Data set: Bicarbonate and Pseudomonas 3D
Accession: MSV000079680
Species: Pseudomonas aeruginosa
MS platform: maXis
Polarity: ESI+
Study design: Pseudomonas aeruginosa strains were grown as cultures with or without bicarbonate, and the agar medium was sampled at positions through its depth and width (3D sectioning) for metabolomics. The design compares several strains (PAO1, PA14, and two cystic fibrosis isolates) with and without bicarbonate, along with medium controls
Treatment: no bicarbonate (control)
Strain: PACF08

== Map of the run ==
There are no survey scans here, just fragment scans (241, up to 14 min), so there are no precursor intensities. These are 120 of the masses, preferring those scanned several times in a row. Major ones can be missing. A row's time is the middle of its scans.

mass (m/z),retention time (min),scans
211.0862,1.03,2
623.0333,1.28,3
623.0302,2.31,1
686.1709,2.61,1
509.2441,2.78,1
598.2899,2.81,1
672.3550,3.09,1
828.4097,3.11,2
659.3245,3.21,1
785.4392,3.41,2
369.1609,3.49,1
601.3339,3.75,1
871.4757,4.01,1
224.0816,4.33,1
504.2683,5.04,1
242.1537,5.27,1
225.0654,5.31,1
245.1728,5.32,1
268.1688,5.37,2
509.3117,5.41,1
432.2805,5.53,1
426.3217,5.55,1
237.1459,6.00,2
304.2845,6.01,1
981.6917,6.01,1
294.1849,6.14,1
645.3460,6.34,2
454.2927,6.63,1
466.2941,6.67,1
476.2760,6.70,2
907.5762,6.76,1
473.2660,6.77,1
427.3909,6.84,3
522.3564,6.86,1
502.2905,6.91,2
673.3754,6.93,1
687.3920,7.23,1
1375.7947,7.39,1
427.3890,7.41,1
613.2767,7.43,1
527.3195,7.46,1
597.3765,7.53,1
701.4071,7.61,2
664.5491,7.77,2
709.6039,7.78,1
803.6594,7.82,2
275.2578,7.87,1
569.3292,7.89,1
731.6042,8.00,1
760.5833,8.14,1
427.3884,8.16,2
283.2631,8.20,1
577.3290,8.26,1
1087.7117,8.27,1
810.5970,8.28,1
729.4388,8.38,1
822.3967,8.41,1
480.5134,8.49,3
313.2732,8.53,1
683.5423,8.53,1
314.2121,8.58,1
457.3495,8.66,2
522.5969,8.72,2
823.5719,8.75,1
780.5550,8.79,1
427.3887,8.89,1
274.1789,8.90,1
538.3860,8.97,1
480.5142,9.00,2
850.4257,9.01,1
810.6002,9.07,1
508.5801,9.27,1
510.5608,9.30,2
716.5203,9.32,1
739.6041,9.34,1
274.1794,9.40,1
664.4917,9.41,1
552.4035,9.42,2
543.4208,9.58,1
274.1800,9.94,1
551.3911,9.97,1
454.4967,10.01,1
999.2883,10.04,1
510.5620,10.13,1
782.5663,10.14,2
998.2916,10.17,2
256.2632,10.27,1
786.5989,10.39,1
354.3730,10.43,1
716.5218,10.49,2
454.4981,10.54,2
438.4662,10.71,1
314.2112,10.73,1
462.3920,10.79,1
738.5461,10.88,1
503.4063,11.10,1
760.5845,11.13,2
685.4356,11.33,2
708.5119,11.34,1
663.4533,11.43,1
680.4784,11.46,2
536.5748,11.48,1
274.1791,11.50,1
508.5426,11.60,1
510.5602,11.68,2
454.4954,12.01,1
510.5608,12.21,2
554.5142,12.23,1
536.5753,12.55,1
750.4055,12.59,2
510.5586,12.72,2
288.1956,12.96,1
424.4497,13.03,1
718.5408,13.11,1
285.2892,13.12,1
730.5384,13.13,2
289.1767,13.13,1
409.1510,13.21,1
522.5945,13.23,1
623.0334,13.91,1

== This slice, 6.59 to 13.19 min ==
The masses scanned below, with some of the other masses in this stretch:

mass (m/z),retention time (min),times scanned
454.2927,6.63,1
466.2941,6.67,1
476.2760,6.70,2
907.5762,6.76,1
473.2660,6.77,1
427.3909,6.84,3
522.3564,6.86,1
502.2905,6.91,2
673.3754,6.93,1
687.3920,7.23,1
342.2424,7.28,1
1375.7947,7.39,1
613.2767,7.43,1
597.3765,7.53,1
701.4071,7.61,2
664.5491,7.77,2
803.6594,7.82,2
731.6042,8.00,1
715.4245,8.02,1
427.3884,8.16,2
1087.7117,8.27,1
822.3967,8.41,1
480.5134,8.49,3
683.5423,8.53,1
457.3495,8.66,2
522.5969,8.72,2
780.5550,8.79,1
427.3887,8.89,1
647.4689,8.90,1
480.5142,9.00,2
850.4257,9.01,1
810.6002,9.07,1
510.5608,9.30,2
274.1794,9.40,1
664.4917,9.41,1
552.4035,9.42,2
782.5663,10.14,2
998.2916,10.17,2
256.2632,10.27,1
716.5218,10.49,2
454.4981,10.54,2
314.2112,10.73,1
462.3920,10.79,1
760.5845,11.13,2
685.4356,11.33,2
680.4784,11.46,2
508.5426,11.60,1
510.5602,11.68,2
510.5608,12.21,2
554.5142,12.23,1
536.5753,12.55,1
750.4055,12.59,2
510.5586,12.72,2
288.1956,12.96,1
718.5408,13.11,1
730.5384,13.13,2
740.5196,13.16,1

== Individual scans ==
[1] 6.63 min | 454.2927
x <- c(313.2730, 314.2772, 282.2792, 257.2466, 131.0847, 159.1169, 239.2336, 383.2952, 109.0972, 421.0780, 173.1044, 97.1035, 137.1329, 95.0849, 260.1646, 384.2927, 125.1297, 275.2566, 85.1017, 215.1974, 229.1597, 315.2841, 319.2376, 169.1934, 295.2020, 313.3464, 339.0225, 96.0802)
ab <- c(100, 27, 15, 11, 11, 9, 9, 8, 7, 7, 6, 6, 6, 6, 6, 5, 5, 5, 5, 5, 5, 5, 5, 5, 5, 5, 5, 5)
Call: Level 3: LPE 16:0 | C21H44NO7P | [M+H]+.
Peak assignments:
m/z 319.2376 C17H36O3P+
m/z 313.2730 C19H37O3+
m/z 295.2020 C14H32O4P+
m/z 282.2792 C18H36NO+
m/z 275.2566 C16H35O3+
m/z 257.2466 C16H33O2+
m/z 229.1597 C16H21O+
m/z 159.1169 C12H15+
m/z 137.1329 C10H17+
m/z 131.0847 C10H11+
m/z 96.0802 C6H10N+
m/z 95.0849 C7H11+
m/z 85.1017 C6H13+

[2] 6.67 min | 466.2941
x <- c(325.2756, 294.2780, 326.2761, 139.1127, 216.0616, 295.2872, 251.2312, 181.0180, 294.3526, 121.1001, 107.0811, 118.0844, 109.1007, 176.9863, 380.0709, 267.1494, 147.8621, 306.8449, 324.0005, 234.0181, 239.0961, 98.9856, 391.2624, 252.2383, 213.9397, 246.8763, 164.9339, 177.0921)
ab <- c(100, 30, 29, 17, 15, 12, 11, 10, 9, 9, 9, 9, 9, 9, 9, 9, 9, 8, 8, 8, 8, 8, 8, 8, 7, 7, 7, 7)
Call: Lipid: LPE 17:1 (C22H44NO7P, [M+H]+). The chain is known only by its carbons and double bonds.
Peak assignments:
m/z 391.2624 C20H40O5P+
m/z 325.2756 C20H37O3+
m/z 294.2780 C19H36NO+
m/z 216.0616 C5H15NO6P+
m/z 177.0921 C11H13O2+
m/z 139.1127 C9H15O+
m/z 121.1001 C9H13+
m/z 109.1007 C8H13+

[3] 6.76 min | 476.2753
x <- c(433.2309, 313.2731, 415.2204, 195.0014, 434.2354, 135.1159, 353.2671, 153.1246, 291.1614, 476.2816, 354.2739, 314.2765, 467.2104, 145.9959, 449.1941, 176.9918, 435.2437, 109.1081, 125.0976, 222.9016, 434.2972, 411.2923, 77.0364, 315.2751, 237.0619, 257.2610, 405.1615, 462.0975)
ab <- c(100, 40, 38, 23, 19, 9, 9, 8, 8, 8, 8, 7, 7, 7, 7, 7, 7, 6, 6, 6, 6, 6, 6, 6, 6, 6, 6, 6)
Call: Comes out with scan 1, and together they fit one molecule, C21H44NO7P, as [M+H]+ there and [M+Na]+ here. A weak lead: LPE 16:0, C21H44NO7P, [M+Na]+. (p = 0.62).
Peak assignments:
m/z 433.2309 C19H39NaO7P+
m/z 415.2204 C19H37NaO6P+
m/z 353.2671 C19H38NaO4+
m/z 313.2731 C19H37O3+
m/z 195.0014 C3H9NaO6P+
m/z 176.9918 C3H7NaO5P+
m/z 153.1246 C8H18NaO+
m/z 135.1159 C10H15+

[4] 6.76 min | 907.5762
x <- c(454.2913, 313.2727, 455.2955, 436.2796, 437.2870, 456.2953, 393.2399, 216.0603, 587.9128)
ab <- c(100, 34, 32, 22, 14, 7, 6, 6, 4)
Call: Ion formula C42H89N2O14P2+; adduct and structure open. (p = 1.00). Likely class: Glycerophospholipids.
Peak assignments:
m/z 436.2796 C21H43NO6P+
m/z 313.2727 C19H37O3+

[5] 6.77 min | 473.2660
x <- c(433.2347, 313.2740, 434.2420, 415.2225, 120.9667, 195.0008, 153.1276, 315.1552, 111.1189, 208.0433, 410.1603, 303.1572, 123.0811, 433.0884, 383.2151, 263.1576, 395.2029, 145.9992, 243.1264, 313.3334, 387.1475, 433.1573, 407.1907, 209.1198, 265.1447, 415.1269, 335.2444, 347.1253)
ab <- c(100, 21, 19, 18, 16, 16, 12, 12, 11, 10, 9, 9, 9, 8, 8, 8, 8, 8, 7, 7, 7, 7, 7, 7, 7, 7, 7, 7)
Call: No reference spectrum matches. Formula: undetermined. Low-mass fragments fit 123.0811 C8H11O+.

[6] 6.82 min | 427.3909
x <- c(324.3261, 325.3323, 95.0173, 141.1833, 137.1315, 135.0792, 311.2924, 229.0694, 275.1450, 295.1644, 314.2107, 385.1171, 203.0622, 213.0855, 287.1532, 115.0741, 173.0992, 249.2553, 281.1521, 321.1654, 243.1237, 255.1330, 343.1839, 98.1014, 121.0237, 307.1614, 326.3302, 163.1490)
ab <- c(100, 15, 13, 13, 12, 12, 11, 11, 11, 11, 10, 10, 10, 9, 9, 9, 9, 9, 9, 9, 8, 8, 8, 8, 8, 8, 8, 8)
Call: Best ion formula, uncertain: C25H51N2O3+. (p = 0.57).
Ranked candidates for C25H50N2O3 [M+H]+:
carboxymethyl-dimethyl-[3-(octadecanoylamino)propyl]azanium, CCCCCCCCCCCCCCCCCC(=O)NCCC[N+](C)(C)CC(=O)[O-]: 0.38
CC(C)CCCCCCCCCCCCCCC(=O)NCCC[N+](C)(C)CC(=O)[O-]: 0.04
other: 0.58
Peak assignments:
m/z 324.3261 C21H42NO+
m/z 311.2924 C20H39O2+
m/z 249.2553 C18H33+
m/z 163.1490 C12H19+
m/z 137.1315 C10H17+
m/z 135.0792 C9H11O+
m/z 115.0741 C6H11O2+

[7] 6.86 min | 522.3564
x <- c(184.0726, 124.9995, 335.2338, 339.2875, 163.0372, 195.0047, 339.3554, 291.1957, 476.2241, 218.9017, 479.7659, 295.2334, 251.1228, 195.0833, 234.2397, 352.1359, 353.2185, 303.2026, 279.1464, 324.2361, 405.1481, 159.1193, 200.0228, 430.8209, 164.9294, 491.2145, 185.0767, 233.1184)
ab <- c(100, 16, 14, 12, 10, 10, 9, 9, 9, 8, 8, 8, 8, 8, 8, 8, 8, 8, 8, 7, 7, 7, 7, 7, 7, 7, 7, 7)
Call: Ion formula C26H53NO7P+; adduct and structure open. (p = 0.97). Likely class: Glycerophospholipids.
Peak assignments:
m/z 339.2875 C21H39O3+
m/z 335.2338 C17H36O4P+
m/z 233.1184 C14H17O3+
m/z 195.0047 C5H8O6P+
m/z 184.0726 C5H15NO4P+
m/z 124.9995 C2H6O4P+

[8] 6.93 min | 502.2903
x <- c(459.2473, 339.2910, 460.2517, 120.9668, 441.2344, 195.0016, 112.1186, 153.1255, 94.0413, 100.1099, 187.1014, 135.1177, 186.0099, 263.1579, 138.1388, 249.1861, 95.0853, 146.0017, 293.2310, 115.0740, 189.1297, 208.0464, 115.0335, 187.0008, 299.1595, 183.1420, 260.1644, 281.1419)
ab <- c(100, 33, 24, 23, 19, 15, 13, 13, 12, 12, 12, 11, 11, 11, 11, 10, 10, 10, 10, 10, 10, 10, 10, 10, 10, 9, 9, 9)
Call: Likely formula C23H46NO7P ([M+Na]+, ion C23H46NNaO7P+). (p = 0.97).
Peak assignments:
m/z 459.2473 C21H41NaO7P+
m/z 441.2344 C21H39NaO6P+
m/z 339.2910 C21H39O3+
m/z 299.1595 C12H28O6P+
m/z 260.1644 C16H22NO2+
m/z 249.1861 C16H25O2+
m/z 195.0016 C3H9NaO6P+
m/z 153.1255 C8H18NaO+
m/z 135.1177 C10H15+
m/z 115.0740 C6H11O2+
m/z 95.0853 C7H11+

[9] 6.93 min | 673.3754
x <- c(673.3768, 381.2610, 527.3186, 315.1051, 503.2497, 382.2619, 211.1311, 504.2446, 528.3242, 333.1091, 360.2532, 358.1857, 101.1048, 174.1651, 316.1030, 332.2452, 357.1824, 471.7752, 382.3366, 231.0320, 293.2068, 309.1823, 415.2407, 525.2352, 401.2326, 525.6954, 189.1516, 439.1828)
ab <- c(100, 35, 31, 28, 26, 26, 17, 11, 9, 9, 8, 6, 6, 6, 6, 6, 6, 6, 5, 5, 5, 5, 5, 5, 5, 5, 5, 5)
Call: Best ion formula, uncertain: C32H58NaO13+. (p = 0.65).
Peak assignments:
m/z 673.3768 C32H58NaO13+ precursor
m/z 527.3186 C26H48NaO9+
m/z 503.2497 C24H39O11+
m/z 439.1828 C18H31O12+
m/z 293.2068 C16H30NaO3+

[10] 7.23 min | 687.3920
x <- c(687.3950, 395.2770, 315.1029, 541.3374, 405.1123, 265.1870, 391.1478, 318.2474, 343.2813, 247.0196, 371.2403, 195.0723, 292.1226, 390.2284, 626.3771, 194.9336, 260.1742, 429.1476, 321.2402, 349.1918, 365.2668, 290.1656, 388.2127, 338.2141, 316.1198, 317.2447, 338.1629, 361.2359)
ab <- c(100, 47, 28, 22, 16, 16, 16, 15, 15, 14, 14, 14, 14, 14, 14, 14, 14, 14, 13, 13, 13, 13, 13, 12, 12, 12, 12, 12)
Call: Best ion formula, uncertain: C33H60NaO13+. A better scan would help confirm this. (p = 0.77).
Peak assignments:
m/z 687.3950 C33H60NaO13+ precursor
m/z 343.2813 C20H39O4+

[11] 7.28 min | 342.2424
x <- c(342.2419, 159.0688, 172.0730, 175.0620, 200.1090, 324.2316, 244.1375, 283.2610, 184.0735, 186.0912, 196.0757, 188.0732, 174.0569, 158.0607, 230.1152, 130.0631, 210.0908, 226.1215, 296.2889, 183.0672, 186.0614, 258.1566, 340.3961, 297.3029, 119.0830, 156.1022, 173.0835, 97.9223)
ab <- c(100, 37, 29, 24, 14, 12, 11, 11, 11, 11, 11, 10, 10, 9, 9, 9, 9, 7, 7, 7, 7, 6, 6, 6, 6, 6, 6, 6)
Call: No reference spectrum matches. Formula: undetermined. Neutral losses: H2O to 324.2316. Low-mass fragments fit 156.1022 C8H14NO2+.

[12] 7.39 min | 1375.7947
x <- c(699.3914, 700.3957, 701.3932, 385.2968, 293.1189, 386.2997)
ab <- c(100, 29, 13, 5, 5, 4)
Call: Ion formula C68H120NaO26+; adduct and structure open. This ion alone may not settle the call. Much of the strong signal is not assigned to this ion.

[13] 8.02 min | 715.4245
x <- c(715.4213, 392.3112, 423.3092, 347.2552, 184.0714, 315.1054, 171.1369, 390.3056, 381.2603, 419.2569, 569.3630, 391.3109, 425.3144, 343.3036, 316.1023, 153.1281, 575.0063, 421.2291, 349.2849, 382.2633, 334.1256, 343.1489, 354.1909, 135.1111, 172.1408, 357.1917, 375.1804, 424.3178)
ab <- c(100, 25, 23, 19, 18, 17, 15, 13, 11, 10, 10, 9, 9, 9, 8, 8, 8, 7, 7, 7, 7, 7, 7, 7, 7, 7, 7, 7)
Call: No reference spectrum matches. Formula: undetermined. Neutral losses: C6H10O4 to 569.3630. Low-mass fragments fit 153.1281 C10H17O+.

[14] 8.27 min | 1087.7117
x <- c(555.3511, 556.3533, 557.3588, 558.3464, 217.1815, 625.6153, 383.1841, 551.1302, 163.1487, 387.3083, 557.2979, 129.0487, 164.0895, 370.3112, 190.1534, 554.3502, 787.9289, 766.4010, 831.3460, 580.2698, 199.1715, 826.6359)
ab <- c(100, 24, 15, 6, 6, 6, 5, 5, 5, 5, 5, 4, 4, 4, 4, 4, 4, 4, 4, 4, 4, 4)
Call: Best ion formula, uncertain: C56H104NaO18+. This ion alone may not settle the call. Much of the strong signal is not assigned to this ion.

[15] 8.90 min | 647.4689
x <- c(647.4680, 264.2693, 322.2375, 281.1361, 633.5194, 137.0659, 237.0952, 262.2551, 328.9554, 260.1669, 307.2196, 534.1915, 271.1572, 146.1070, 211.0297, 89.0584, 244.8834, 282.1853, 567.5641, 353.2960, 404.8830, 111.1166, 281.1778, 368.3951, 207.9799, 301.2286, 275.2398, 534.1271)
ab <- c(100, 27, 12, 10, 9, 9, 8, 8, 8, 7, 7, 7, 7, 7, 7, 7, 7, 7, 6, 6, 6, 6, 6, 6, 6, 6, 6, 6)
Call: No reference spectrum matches. Formula: undetermined. Low-mass fragments fit 111.1166 C8H15+, 89.0584 C4H9O2+. Commonly read as 89.0584 (polyethylene glycol unit), though other structures fit.

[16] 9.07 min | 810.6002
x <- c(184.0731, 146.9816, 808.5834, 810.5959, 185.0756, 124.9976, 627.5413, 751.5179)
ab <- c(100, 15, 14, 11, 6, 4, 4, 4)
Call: Likely formula C46H84NO8P ([M+H]+, ion C46H85NO8P+). (p = 0.90). Likely class: Glycerophospholipids.
Peak assignments:
m/z 810.5959 C46H85NO8P+ precursor
m/z 184.0731 C5H15NO4P+

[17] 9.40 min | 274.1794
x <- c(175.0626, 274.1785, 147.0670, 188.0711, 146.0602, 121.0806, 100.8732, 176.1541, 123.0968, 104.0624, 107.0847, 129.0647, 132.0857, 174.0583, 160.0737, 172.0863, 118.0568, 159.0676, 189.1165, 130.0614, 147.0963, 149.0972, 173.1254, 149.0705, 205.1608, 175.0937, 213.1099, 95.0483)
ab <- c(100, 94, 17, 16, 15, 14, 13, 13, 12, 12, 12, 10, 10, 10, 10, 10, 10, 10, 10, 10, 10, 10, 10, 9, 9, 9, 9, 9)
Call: Likely formula C17H23NO2 ([M+H]+, ion C17H24NO2+). (p = 0.94).
Ranked candidates for C17H23NO2 [M+H]+:
3-hydroxy-2-octyl-1H-quinolin-4-one, CCCCCCCCc1nc2ccccc2c(O)c1O (in silico): 0.08
1-hydroxy-2-octylquinolin-4-one, CCCCCCCCc1cc(=O)c2ccccc2n1O: 0.05
other: 0.87
Peak assignments:
m/z 274.1785 C17H24NO2+ precursor
m/z 188.0711 C11H10NO2+
m/z 175.0626 C10H9NO2+•
m/z 159.0676 C10H9NO+•
m/z 147.0670 C9H9NO+•
m/z 146.0602 C9H8NO+
m/z 107.0847 C8H11+
m/z 104.0624 C8H8+•
m/z 95.0483 C6H7O+

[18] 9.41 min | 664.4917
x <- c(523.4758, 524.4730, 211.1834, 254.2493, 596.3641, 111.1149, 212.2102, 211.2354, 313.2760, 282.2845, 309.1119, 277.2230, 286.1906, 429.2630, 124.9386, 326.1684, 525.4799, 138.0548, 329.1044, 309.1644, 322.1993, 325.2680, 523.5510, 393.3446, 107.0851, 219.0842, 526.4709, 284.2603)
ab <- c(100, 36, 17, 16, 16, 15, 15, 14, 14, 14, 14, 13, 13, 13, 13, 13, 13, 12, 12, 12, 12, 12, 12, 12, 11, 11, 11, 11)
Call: Level 3: PE 30:0 | C35H70NO8P | [M+H]+. Only the total of carbons and double bonds is known.
Peak assignments:
m/z 429.2630 C19H42O8P+
m/z 322.1993 C18H28NO4+
m/z 313.2760 C22H35N+•
m/z 254.2493 C16H32NO+
m/z 138.0548 C7H8NO2+
m/z 107.0851 C8H11+

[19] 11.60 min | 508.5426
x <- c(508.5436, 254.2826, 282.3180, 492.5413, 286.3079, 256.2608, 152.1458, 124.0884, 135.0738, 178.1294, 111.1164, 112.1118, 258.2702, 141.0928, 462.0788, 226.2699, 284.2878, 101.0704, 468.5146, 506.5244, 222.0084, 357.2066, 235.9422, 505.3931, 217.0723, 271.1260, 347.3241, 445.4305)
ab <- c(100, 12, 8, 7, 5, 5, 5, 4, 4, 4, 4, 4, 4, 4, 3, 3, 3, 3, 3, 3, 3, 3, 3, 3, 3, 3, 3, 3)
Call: Best ion formula, uncertain: C34H70NO+. A better scan would help confirm this.

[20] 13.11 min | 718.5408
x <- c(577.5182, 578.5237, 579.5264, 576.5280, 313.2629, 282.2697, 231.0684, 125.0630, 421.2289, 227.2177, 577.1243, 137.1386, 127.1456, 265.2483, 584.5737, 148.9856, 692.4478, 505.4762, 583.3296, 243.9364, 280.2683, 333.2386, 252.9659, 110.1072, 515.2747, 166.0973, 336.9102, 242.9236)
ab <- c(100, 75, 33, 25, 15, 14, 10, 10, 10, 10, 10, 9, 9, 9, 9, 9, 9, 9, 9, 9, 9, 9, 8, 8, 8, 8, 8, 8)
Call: Fragments are those of a phosphatidylethanolamine. Mass fits PE 34:1, C39H76NO8P, as [M+H]+. Only the total of carbons and double bonds is known.
Peak assignments:
m/z 578.5237 C33H73NO4P+
m/z 577.5182 C37H69O4+

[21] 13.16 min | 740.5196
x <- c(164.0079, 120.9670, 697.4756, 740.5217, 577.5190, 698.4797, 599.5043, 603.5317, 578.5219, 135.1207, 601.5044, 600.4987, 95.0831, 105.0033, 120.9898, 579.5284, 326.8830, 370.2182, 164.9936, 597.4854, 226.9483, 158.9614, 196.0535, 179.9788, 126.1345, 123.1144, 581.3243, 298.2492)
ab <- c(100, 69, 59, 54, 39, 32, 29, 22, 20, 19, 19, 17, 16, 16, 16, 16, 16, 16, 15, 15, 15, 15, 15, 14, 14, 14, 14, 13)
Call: Elutes with scan 20, and together they fit one molecule, C39H76NO8P, as [M+H]+ there and [M+Na]+ here. That would make the ion C39H76NNaO8P+.
Peak assignments:
m/z 740.5217 C39H76NNaO8P+ precursor
m/z 697.4756 C37H71NaO8P+
m/z 603.5317 C37H72NaO4+
m/z 298.2492 C19H33NNa+
m/z 164.0079 C2H8NNaO4P+
m/z 120.9898 C4H2NaO3+

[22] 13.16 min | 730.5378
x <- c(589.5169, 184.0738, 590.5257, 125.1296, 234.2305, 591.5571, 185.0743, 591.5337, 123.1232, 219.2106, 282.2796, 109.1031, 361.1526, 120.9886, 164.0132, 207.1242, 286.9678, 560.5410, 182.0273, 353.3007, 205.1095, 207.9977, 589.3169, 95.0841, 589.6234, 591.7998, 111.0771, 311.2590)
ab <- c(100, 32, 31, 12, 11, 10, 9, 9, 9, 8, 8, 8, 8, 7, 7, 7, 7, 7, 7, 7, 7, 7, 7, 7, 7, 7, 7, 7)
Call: Ion formula C40H77NO8P+; adduct and structure open. (p = 0.96). Likely class: Glycerophospholipids.
Peak assignments:
m/z 591.5337 C38H71O4+
m/z 590.5257 C34H73NO4P+
m/z 589.5169 C38H69O4+
m/z 560.5410 C37H70NO2+
m/z 311.2590 C19H35O3+
m/z 282.2796 C18H36NO+
m/z 219.2106 C16H27+
m/z 184.0738 C5H15NO4P+

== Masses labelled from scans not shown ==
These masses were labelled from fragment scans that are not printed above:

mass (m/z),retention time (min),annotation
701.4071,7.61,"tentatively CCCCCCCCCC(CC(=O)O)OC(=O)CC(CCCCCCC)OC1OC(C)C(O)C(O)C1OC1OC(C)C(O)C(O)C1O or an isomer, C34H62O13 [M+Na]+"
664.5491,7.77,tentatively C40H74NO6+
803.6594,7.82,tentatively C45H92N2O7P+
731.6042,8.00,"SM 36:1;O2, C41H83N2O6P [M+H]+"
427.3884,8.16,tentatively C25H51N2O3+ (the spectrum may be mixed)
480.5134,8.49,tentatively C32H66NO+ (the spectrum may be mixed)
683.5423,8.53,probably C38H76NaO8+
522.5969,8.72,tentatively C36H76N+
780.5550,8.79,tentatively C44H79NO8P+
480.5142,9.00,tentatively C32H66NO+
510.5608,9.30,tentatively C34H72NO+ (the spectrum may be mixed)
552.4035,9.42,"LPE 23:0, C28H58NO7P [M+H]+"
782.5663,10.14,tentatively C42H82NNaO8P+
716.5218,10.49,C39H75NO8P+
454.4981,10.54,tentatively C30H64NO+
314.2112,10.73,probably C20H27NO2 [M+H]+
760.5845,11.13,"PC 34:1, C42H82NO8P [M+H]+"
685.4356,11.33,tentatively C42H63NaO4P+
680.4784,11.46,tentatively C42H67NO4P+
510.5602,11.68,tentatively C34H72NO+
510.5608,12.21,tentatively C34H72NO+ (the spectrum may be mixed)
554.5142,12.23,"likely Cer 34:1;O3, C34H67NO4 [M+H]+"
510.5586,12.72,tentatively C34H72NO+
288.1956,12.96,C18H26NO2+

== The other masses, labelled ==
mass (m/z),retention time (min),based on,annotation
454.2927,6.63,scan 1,"LPE 16:0, C21H44NO7P [M+H]+"
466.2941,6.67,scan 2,"LPE 17:1, C22H44NO7P [M+H]+"
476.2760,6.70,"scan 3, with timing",probably [M+Na]+ of the molecule that gives 454.2927 (LPE 16:0)
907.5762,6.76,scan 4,C42H89N2O14P2+
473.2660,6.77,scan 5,unknown
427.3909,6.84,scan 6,tentatively C25H51N2O3+
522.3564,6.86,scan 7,C26H53NO7P+
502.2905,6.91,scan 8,probably C23H46NO7P [M+Na]+
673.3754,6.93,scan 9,tentatively C32H58NaO13+
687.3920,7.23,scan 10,tentatively C33H60NaO13+
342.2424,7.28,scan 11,unknown
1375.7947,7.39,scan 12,probably C68H120NaO26+ (the spectrum may be mixed)
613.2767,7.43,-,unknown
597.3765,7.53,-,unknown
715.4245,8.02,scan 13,unknown
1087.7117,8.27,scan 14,tentatively C56H104NaO18+ (the spectrum may be mixed)
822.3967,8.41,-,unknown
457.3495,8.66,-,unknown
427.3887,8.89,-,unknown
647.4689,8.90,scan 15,unknown
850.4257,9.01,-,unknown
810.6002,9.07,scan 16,probably C46H84NO8P [M+H]+
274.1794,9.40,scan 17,probably C17H23NO2 [M+H]+
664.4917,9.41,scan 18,"PE 30:0, C35H70NO8P [M+H]+"
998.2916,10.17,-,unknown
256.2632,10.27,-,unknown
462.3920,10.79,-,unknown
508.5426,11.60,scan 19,tentatively C34H70NO+
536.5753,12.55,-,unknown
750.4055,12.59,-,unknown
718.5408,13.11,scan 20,"PE 34:1, C39H76NO8P [M+H]+"
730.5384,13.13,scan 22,C40H77NO8P+
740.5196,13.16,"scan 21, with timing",probably [M+Na]+ of the molecule that gives 718.5408 (PE 34:1)

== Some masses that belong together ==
- At 6.63 min, 2 masses probably come from one molecule, LPE 16:0 (C21H44NO7P): 454.2927 [M+H]+ and 476.2760 [M+Na]+.
- At 13.11 min, 2 masses probably come from one molecule, PE 34:1 (C39H76NO8P): 718.5408 [M+H]+ and 740.5196 [M+Na]+.